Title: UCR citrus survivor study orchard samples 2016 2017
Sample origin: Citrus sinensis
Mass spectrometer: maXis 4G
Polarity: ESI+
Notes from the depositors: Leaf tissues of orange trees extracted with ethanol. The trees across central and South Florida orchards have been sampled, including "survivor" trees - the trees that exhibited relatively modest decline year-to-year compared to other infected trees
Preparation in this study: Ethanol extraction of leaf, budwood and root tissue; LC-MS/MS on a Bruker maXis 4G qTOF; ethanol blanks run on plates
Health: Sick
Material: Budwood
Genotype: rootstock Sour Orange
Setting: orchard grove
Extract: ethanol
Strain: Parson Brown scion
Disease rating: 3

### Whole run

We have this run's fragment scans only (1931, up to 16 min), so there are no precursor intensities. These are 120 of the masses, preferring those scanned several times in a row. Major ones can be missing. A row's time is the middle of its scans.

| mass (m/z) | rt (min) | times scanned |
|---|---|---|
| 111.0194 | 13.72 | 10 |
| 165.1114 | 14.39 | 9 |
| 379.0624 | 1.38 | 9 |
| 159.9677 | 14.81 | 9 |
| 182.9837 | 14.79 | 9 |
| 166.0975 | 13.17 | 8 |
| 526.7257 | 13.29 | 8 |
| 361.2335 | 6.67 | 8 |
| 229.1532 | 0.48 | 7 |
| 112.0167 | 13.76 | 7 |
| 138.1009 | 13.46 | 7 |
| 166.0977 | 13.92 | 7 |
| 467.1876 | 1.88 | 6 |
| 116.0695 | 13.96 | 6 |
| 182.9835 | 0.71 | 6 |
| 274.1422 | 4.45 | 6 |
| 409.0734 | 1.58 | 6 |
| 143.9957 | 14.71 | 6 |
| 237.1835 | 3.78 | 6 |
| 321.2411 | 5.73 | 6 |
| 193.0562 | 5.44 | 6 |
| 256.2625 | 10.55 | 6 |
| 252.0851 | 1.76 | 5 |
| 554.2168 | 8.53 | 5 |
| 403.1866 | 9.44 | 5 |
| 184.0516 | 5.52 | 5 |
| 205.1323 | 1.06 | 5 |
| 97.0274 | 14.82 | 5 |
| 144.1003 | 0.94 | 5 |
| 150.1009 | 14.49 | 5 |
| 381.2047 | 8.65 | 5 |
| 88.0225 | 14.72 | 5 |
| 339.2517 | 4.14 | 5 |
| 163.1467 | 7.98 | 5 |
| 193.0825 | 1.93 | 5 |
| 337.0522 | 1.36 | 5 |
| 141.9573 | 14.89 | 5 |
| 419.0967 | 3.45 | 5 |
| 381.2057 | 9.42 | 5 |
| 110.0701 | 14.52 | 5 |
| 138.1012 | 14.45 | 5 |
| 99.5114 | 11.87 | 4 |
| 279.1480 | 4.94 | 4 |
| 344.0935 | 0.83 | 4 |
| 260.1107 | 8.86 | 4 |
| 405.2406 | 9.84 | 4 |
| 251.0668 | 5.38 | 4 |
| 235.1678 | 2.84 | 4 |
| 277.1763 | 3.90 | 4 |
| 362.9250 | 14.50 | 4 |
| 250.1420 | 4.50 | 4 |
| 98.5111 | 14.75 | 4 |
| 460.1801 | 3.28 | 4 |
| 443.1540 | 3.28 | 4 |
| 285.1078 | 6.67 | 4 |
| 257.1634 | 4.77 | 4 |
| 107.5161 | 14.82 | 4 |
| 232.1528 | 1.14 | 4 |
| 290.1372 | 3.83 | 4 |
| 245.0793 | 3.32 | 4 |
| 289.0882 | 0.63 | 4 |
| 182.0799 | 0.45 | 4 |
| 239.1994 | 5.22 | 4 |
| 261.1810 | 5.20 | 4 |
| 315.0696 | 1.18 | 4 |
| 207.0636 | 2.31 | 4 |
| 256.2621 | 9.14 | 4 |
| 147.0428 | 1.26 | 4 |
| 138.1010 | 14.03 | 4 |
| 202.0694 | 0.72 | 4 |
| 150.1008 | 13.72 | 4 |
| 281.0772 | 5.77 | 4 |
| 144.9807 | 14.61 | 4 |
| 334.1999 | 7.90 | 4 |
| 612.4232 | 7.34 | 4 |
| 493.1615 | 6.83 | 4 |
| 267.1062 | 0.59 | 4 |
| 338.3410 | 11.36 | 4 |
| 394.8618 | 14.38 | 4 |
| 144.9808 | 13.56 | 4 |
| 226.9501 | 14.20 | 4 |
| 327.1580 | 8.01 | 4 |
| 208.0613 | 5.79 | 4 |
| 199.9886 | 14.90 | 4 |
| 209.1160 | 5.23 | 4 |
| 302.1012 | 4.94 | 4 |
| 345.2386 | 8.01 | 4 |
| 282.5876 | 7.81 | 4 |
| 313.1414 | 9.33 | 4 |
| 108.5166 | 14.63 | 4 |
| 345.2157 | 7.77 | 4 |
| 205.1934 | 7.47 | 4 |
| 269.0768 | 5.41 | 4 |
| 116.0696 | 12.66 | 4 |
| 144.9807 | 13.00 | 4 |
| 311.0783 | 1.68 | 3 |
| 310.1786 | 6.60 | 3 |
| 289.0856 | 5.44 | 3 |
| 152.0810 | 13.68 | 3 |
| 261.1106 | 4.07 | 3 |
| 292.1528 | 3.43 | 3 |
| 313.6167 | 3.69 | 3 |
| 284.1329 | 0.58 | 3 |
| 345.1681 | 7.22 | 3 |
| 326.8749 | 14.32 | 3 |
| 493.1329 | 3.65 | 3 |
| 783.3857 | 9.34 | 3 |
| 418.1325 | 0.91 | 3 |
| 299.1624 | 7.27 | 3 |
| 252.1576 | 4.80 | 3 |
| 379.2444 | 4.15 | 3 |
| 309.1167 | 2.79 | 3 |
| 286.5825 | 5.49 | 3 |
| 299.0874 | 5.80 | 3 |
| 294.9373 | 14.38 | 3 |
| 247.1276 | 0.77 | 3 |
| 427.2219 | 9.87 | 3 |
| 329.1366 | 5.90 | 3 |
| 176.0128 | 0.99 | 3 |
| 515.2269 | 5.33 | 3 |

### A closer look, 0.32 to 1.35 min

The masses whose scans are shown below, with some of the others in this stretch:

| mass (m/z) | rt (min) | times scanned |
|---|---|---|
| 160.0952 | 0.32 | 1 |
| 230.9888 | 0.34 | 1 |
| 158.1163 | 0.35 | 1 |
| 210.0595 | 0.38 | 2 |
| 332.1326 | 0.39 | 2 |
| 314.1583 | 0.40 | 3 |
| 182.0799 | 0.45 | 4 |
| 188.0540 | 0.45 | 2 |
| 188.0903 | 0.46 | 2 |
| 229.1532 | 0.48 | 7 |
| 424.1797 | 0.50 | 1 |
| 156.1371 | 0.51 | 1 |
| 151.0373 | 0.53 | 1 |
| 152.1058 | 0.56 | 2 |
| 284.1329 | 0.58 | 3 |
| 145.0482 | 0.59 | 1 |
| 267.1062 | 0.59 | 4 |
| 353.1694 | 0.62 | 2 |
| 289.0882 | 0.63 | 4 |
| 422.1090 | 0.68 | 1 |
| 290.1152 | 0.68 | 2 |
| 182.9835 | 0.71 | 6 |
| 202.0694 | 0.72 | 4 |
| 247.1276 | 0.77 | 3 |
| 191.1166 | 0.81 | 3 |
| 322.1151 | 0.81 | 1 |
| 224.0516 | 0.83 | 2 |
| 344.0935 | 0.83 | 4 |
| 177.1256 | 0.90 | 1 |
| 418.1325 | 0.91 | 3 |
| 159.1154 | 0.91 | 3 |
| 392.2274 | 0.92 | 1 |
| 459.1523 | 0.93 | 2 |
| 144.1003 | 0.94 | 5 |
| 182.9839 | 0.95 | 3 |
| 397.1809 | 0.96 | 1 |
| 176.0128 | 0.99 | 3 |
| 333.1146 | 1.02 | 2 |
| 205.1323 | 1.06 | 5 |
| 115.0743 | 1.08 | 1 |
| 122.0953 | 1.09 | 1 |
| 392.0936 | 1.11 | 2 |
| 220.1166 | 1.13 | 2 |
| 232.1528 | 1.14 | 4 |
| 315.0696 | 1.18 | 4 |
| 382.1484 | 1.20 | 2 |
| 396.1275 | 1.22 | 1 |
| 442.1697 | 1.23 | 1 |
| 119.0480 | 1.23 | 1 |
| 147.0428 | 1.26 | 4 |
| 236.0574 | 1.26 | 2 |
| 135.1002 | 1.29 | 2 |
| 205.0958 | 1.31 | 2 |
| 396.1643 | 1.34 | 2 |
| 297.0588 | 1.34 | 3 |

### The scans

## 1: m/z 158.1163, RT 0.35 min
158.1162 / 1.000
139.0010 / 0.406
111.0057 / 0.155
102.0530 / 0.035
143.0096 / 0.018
Ion formula probably C8H16NO2+. A better scan would help confirm this.

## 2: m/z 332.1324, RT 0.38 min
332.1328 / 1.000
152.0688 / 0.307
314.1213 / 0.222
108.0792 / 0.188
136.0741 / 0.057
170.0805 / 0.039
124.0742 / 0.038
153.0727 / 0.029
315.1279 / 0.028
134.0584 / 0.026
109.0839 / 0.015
C14H21NO8, [M+H]+: Pyridoxine + O-Hex or an isomer (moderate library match). n1cc(COC2OC(CO)C(O)C(O)C2O)c(CO)c(O)c1C.
Peak formulas, by exact mass:
- 332.1328 C14H22NO8+ (precursor)
- 314.1213 C14H20NO7+
- 170.0805 C8H12NO3+
- 152.0688 C8H10NO2+
- 136.0741 C8H10NO+
- 134.0584 C8H8NO+
- 124.0742 C7H10NO+
- 108.0792 C7H10N+

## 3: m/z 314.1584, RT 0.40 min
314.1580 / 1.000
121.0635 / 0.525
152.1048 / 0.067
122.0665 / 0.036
Likely formula C15H23NO6 ([M+H]+, ion C15H24NO6+).
Possible structures for C15H23NO6 [M+H]+ (probability):
- CNCCc1ccc(OC2OC(CO)C(O)C(O)C2O)cc1 (in silico) 0.23
- none of these 0.77
Peak formulas, by exact mass:
- 314.1580 C15H24NO6+ (precursor)
- 152.1048 C9H14NO+
- 121.0635 C8H9O+

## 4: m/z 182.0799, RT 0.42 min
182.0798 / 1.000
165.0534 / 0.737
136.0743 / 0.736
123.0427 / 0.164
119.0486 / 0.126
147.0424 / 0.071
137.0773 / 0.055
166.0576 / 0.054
[M+H]+ of Tyrosine (C9H11NO3); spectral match. NC(Cc1ccc(O)cc1)C(=O)O.
Peak formulas, by exact mass:
- 182.0798 C9H12NO3+ (precursor)
- 165.0534 C9H9O3+
- 147.0424 C9H7O2+
- 136.0743 C8H10NO+
- 123.0427 C7H7O2+
- 119.0486 C8H7O+

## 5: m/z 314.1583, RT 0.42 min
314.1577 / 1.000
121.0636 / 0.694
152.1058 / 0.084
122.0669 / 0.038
Likely formula C15H23NO6 ([M+H]+, ion C15H24NO6+).
Possible structures for C15H23NO6 [M+H]+ (probability):
- CNCCc1ccc(OC2OC(CO)C(O)C(O)C2O)cc1 (in silico) 0.23
- none of these 0.77
Peak formulas, by exact mass:
- 314.1577 C15H24NO6+ (precursor)
- 152.1058 C9H14NO+
- 121.0636 C8H9O+

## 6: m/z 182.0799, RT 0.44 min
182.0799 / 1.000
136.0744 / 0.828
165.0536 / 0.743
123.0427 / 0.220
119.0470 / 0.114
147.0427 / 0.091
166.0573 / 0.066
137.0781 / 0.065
C9H11NO3, seen as [M+H]+. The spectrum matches Tyrosine, NC(Cc1ccc(O)cc1)C(=O)O (MSI level 2).
Peak formulas, by exact mass:
- 182.0799 C9H12NO3+ (precursor)
- 165.0536 C9H9O3+
- 147.0427 C9H7O2+
- 136.0744 C8H10NO+
- 123.0427 C7H7O2+

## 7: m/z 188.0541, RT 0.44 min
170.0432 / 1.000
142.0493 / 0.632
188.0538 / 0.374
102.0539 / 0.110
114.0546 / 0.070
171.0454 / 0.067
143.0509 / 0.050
Ion formula C7H10NO5+; adduct and structure open.
Possible structures for C7H9NO5 [M+H]+ (probability):
- Macpca, O=C(O)CC(=O)NC1(C(=O)O)CC1 0.24
- none of these 0.76
Peak formulas, by exact mass:
- 188.0538 C7H10NO5+ (precursor)
- 170.0432 C7H8NO4+
- 142.0493 C6H8NO3+
- 114.0546 C5H8NO2+
- 102.0539 C4H8NO2+

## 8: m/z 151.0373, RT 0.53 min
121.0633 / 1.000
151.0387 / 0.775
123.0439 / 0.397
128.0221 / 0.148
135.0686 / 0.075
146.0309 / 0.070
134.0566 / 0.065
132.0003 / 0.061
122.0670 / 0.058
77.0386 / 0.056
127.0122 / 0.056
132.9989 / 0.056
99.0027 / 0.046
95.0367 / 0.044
Ion formula probably C8H7O3+. A better scan would help confirm this.

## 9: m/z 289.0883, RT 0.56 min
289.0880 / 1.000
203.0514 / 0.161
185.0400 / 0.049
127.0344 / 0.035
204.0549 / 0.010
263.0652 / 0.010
Likely formula C10H18O8 ([M+Na]+, ion C10H18NaO8+).
Possible structures for C10H18O8 [M+Na]+ (probability):
- CC(C)(OC1OC(CO)C(O)C(O)C1O)C(=O)O 0.46
- CC(C)(O)C(=O)OC1OC(CO)C(O)C(O)C1O (in silico) 0.04
- none of these 0.50
Peak formulas, by exact mass:
- 289.0880 C10H18NaO8+ (precursor)
- 203.0514 C6H12NaO6+
- 185.0400 C6H10NaO5+

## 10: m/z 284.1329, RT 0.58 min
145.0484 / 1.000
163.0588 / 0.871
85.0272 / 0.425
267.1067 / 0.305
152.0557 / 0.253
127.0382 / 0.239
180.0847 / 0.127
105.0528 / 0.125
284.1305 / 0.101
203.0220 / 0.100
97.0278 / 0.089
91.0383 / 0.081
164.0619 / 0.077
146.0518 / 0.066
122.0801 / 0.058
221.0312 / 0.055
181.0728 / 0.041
Elutes with scan 9, and the two masses fit one molecule, C10H18O8, as [M+Na]+ there and [M+NH4]+ here. That would make the ion C10H22NO8+.
Peak formulas, by exact mass:
- 284.1305 C10H22NO8+ (precursor)
- 180.0847 C6H14NO5+
- 163.0588 C6H11O5+
- 145.0484 C6H9O4+
- 127.0382 C6H7O3+
- 105.0528 C4H9O3+
- 97.0278 C5H5O2+
- 91.0383 C3H7O3+
- 85.0272 C4H5O2+

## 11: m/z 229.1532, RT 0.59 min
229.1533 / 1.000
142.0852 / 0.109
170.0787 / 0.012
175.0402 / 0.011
Likely formula C11H20N2O3 ([M+H]+, ion C11H21N2O3+).
Peak formulas, by exact mass:
- 229.1533 C11H21N2O3+ (precursor)
- 170.0787 C8H12NO3+
- 142.0852 C7H12NO2+

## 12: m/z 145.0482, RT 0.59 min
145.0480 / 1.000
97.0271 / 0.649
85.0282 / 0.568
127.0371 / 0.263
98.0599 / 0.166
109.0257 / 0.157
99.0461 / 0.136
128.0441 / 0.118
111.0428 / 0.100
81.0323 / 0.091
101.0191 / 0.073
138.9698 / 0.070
Ion formula C6H9O4+; adduct and structure open.
Peak formulas, by exact mass:
- 145.0480 C6H9O4+ (precursor)
- 127.0371 C6H7O3+
- 97.0271 C5H5O2+
- 85.0282 C4H5O2+
- 81.0323 C5H5O+

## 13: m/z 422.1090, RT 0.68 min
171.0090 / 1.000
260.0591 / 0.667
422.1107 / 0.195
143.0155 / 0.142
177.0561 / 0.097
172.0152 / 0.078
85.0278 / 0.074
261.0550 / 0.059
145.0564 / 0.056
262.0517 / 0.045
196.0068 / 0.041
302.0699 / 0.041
Likely formula C16H23NO10S ([M+H]+, ion C16H24NO10S+).
Peak formulas, by exact mass:
- 422.1107 C16H24NO10S+ (precursor)
- 262.0517 C13H12NO3S+
- 261.0550 C14H13O3S+
- 260.0591 C6H14NO10+
- 196.0068 C4H6NO8+
- 177.0561 C7H13O3S+
- 171.0090 C7H7O3S+
- 143.0155 C6H7O2S+
- 85.0278 C4H5O2+

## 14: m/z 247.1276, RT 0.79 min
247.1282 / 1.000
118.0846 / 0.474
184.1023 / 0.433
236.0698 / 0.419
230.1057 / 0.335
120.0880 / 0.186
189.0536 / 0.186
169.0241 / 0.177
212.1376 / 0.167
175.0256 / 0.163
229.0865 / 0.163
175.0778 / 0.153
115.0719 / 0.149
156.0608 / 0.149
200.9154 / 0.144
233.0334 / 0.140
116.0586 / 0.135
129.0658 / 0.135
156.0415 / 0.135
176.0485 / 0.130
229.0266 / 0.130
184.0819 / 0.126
Precursor loses C5H7NO3 to 118.0846. Small ions: 118.0846 C5H12NO2+. Formula: undetermined. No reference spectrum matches.

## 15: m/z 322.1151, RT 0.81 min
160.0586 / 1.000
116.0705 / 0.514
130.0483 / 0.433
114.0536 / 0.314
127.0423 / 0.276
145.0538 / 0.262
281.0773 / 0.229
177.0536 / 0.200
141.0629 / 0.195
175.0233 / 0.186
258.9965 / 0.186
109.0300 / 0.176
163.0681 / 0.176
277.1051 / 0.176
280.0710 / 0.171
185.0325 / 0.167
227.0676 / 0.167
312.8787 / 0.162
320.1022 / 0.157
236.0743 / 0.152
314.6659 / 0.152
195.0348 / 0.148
Small ions: 130.0483 C5H8NO3+, 114.0536 C5H8NO2+. Formula: undetermined. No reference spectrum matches.

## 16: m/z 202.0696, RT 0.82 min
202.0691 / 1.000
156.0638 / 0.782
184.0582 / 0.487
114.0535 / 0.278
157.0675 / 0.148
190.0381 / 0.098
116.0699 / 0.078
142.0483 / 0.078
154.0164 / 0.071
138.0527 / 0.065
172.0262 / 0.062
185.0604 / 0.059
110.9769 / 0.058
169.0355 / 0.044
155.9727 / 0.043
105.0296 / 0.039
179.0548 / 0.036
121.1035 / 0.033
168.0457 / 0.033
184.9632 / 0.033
Ion formula C8H12NO5+; adduct and structure open.
Peak formulas, by exact mass:
- 202.0691 C8H12NO5+ (precursor)
- 184.0582 C8H10NO4+
- 156.0638 C7H10NO3+
- 142.0483 C6H8NO3+
- 116.0699 C5H10NO2+
- 114.0535 C5H8NO2+

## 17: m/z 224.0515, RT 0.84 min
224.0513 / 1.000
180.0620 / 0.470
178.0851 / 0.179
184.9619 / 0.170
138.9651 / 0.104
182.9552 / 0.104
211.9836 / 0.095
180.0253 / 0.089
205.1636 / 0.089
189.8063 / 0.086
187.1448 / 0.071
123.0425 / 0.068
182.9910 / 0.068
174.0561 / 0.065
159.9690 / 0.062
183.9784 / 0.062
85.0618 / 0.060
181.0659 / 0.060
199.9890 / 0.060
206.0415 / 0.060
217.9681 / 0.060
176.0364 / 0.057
Ion formula C8H11NNaO5+; adduct and structure open. Another ion of the same compound would help confirm this.

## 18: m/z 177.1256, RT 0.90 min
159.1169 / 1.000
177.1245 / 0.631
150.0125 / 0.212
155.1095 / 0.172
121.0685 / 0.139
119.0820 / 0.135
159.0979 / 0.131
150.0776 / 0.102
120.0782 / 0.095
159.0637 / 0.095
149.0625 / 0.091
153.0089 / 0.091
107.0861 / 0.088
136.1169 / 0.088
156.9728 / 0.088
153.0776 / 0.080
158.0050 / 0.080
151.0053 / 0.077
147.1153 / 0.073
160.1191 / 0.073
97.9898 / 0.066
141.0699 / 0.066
Small ions: 147.1153 C11H15+. Formula: undetermined. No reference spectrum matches.

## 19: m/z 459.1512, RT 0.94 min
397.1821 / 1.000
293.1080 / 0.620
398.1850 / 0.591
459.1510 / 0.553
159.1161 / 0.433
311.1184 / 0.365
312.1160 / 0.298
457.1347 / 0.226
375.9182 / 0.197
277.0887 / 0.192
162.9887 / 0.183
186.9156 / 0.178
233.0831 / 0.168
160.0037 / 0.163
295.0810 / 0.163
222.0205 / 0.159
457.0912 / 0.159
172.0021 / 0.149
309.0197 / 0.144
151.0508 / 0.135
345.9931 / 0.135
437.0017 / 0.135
Small ions: 159.1161 C12H15+. Formula: undetermined. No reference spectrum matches.

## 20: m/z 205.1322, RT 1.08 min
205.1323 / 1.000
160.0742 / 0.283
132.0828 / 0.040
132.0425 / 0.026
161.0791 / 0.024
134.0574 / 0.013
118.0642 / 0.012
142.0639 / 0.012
Likely formula C12H16N2O ([M+H]+, ion C12H17N2O+).
Possible structures for C12H16N2O [M+H]+ (probability):
- Psilocin, CN(C)CCc1c[nH]c2cccc(O)c12 0.10
- CN(C)CCC1C(=O)Nc2ccccc21 (in silico) 0.04
- Bufotenine, CN(C)CCc1c[nH]c2ccc(O)cc12 0.04
- none of these 0.82
Peak formulas, by exact mass:
- 205.1323 C12H17N2O+ (precursor)
- 160.0742 C10H10NO+
- 142.0639 C10H8N+
- 132.0425 C8H6NO+
- 118.0642 C8H8N+

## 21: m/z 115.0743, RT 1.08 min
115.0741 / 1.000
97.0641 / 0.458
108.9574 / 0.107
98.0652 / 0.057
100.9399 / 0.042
Likely formula C6H10O2 ([M+H]+, ion C6H11O2+).
Possible structures for C6H10O2 [M+H]+ (probability):
- Caprolactone, O=C1CCCCCO1 0.31
- 5-Hexanolide, CC1CCCC(=O)O1 0.04
- Hexane-2,5-dione, CC(=O)CCC(C)=O 0.04
- Gamma-Caprolactone, CCC1CCC(=O)O1 0.03
- none of these 0.58
Peak formulas, by exact mass:
- 115.0741 C6H11O2+ (precursor)
- 97.0641 C6H9O+

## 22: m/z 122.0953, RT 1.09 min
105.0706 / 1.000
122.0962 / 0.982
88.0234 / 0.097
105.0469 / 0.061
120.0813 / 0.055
Ion formula probably C8H12N+.

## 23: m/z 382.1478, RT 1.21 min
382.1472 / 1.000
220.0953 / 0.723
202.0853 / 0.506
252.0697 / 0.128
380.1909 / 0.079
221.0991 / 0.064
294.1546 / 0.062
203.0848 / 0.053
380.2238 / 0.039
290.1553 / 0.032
Precursor loses C6H10O5 to 220.0953, C6H12O6 to 202.0853. Formula: undetermined. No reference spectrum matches.

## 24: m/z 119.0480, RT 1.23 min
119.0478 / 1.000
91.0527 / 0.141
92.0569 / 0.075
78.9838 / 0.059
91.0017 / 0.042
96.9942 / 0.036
Ion formula C8H7O+; adduct and structure open. Possibly formed in the source.

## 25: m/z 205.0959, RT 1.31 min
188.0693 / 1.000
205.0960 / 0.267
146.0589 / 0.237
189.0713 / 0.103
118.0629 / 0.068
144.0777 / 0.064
Level 2: Tryptophan | C11H12N2O2 | [M+H]+ | NC(Cc1c[nH]c2ccccc12)C(=O)O The spectrum does not separate it from O=C(O)CNCc1c[nH]c2ccccc12.
Peak formulas, by exact mass:
- 205.0960 C11H13N2O2+ (precursor)
- 188.0693 C11H10NO2+
- 146.0589 C9H8NO+

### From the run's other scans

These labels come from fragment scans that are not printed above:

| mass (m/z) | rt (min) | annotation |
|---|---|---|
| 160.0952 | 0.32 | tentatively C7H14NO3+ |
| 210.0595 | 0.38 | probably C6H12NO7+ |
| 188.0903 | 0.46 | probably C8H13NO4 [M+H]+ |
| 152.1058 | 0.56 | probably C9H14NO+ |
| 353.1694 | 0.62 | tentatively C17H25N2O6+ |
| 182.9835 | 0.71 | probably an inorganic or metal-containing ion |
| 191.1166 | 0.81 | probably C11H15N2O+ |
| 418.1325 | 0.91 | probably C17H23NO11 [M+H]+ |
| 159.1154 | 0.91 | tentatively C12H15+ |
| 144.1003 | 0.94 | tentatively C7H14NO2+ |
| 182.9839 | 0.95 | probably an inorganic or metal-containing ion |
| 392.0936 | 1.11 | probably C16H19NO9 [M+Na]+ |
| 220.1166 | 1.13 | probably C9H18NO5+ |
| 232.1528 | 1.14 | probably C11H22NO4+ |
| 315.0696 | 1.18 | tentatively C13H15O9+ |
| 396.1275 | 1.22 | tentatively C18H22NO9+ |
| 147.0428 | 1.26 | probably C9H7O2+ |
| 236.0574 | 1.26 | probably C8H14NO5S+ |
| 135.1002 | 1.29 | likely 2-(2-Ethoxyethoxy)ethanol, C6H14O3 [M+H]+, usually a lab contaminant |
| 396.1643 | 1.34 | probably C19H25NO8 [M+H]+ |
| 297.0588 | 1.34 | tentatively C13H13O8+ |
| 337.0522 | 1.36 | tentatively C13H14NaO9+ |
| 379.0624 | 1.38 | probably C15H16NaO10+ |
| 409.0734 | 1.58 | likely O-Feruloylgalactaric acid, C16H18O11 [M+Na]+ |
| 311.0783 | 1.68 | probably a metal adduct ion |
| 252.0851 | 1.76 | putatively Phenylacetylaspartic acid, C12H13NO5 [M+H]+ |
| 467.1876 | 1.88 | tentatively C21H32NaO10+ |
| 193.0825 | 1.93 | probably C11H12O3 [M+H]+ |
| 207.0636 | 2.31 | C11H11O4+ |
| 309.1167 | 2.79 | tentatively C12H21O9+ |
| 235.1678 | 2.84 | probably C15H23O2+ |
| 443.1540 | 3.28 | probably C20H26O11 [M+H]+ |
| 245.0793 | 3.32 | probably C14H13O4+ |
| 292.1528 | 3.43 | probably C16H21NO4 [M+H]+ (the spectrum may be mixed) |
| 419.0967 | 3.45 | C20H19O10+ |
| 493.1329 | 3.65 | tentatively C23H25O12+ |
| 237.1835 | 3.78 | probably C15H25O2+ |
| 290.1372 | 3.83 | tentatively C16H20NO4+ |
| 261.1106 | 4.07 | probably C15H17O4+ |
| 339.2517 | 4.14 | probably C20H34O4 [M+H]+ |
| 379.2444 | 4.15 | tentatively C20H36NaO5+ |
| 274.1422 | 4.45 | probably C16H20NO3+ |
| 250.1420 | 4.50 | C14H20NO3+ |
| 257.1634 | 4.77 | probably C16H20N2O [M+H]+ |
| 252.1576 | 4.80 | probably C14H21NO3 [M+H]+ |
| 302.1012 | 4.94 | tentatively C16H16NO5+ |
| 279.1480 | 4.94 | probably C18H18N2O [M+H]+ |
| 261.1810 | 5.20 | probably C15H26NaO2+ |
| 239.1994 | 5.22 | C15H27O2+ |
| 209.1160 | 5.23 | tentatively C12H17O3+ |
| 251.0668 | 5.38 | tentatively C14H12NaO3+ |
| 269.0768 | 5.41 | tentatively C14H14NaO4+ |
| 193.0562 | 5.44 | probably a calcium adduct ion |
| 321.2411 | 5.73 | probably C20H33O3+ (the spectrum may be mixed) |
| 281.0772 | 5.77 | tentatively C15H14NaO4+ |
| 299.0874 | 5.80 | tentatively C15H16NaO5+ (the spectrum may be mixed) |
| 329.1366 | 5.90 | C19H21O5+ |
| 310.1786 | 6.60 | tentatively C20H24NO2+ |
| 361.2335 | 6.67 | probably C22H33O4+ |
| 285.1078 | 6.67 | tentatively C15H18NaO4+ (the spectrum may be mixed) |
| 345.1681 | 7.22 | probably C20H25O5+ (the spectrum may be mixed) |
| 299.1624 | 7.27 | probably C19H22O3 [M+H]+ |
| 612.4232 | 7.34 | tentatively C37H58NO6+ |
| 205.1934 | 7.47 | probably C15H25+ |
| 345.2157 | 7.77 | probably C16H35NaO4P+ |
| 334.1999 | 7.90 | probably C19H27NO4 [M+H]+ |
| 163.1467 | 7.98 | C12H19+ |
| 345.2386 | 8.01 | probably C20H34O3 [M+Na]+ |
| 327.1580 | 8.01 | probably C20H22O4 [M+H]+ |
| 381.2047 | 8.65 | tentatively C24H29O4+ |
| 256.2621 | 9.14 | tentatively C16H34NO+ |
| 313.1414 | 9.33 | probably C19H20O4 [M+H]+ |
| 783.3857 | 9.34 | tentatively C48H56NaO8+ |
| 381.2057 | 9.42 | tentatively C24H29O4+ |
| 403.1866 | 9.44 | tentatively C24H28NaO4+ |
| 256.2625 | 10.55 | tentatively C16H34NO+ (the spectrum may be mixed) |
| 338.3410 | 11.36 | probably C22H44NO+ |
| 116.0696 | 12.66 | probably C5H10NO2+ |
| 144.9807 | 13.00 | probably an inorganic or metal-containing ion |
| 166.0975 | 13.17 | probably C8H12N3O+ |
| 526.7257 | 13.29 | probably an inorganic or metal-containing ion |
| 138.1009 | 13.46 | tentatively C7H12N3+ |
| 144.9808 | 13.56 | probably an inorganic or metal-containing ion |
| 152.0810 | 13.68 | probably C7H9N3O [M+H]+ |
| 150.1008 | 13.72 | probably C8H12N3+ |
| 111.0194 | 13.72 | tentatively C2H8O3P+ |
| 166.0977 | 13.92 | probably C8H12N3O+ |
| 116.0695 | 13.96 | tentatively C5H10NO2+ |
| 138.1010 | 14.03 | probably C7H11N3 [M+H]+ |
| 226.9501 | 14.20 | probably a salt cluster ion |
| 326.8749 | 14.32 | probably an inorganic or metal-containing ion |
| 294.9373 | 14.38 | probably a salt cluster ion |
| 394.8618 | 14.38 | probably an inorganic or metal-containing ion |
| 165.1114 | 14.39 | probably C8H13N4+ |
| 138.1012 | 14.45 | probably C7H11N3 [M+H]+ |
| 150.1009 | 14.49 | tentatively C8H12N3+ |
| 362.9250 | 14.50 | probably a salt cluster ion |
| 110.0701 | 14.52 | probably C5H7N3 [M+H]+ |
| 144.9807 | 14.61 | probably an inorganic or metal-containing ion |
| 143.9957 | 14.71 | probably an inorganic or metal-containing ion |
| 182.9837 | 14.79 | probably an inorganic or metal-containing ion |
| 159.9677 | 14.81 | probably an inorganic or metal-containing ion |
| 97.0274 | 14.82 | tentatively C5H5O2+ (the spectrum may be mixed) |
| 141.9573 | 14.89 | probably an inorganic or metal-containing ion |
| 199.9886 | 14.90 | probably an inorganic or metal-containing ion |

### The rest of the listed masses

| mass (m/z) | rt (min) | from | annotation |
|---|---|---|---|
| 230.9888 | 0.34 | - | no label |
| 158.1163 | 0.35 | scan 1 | tentatively C8H16NO2+ |
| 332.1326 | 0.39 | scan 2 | tentatively Pyridoxine + O-Hex or an isomer, C14H21NO8 [M+H]+ |
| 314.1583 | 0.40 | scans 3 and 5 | probably C15H23NO6 [M+H]+ |
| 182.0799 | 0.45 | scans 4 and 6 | putatively Tyrosine, C9H11NO3 [M+H]+ |
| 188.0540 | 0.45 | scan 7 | C7H10NO5+ |
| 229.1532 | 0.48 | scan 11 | probably C11H20N2O3 [M+H]+ |
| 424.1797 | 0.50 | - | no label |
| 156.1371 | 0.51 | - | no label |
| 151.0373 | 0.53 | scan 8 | tentatively C8H7O3+ |
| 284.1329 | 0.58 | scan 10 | probably C10H18O8 [M+NH4]+ |
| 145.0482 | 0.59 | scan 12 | C6H9O4+ |
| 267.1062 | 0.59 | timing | probably [M+H]+ of the molecule that gives 284.1329 (C10H18O8) |
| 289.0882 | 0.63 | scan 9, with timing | probably [M+Na]+ of the molecule that gives 284.1329 (C10H18O8) |
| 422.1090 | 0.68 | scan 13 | probably C16H23NO10S [M+H]+ |
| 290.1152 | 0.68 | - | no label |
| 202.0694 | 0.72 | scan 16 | C8H12NO5+ |
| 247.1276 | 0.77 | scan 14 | no label |
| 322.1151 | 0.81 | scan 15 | no label |
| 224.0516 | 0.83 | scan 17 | probably C8H11NNaO5+ |
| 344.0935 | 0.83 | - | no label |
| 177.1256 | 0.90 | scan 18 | no label |
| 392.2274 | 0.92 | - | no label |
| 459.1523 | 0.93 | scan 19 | no label |
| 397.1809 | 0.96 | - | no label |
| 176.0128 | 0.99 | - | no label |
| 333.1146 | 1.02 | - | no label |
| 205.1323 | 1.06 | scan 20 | probably C12H16N2O [M+H]+ |
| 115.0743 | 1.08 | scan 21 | probably C6H10O2 [M+H]+ |
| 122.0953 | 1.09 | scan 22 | tentatively C8H12N+ |
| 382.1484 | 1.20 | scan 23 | no label |
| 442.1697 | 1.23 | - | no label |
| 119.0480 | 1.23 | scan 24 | probably C8H7O+ |
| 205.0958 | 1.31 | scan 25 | putatively Tryptophan or an isomer, C11H12N2O2 [M+H]+ |
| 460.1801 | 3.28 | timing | probably [M+NH4]+ of the molecule that gives 443.1540 (C20H26O11) |
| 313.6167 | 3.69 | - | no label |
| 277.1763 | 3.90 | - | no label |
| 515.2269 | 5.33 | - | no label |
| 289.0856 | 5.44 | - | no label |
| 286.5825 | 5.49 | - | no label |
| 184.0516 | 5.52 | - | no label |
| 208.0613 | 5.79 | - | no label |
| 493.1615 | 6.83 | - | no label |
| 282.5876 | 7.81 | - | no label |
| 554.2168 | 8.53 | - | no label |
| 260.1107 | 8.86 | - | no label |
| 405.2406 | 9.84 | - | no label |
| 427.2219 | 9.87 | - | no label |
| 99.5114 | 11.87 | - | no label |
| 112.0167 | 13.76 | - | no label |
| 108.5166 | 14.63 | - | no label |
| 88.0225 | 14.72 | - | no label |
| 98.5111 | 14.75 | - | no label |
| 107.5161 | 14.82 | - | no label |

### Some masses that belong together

- At 0.58 min, 3 masses probably come from one molecule, C10H18O8: 284.1329 [M+NH4]+, 267.1062 [M+H]+ and 289.0882 [M+Na]+.
- At 3.28 min, 2 masses probably come from one molecule, C20H26O11: 443.1540 [M+H]+ and 460.1801 [M+NH4]+.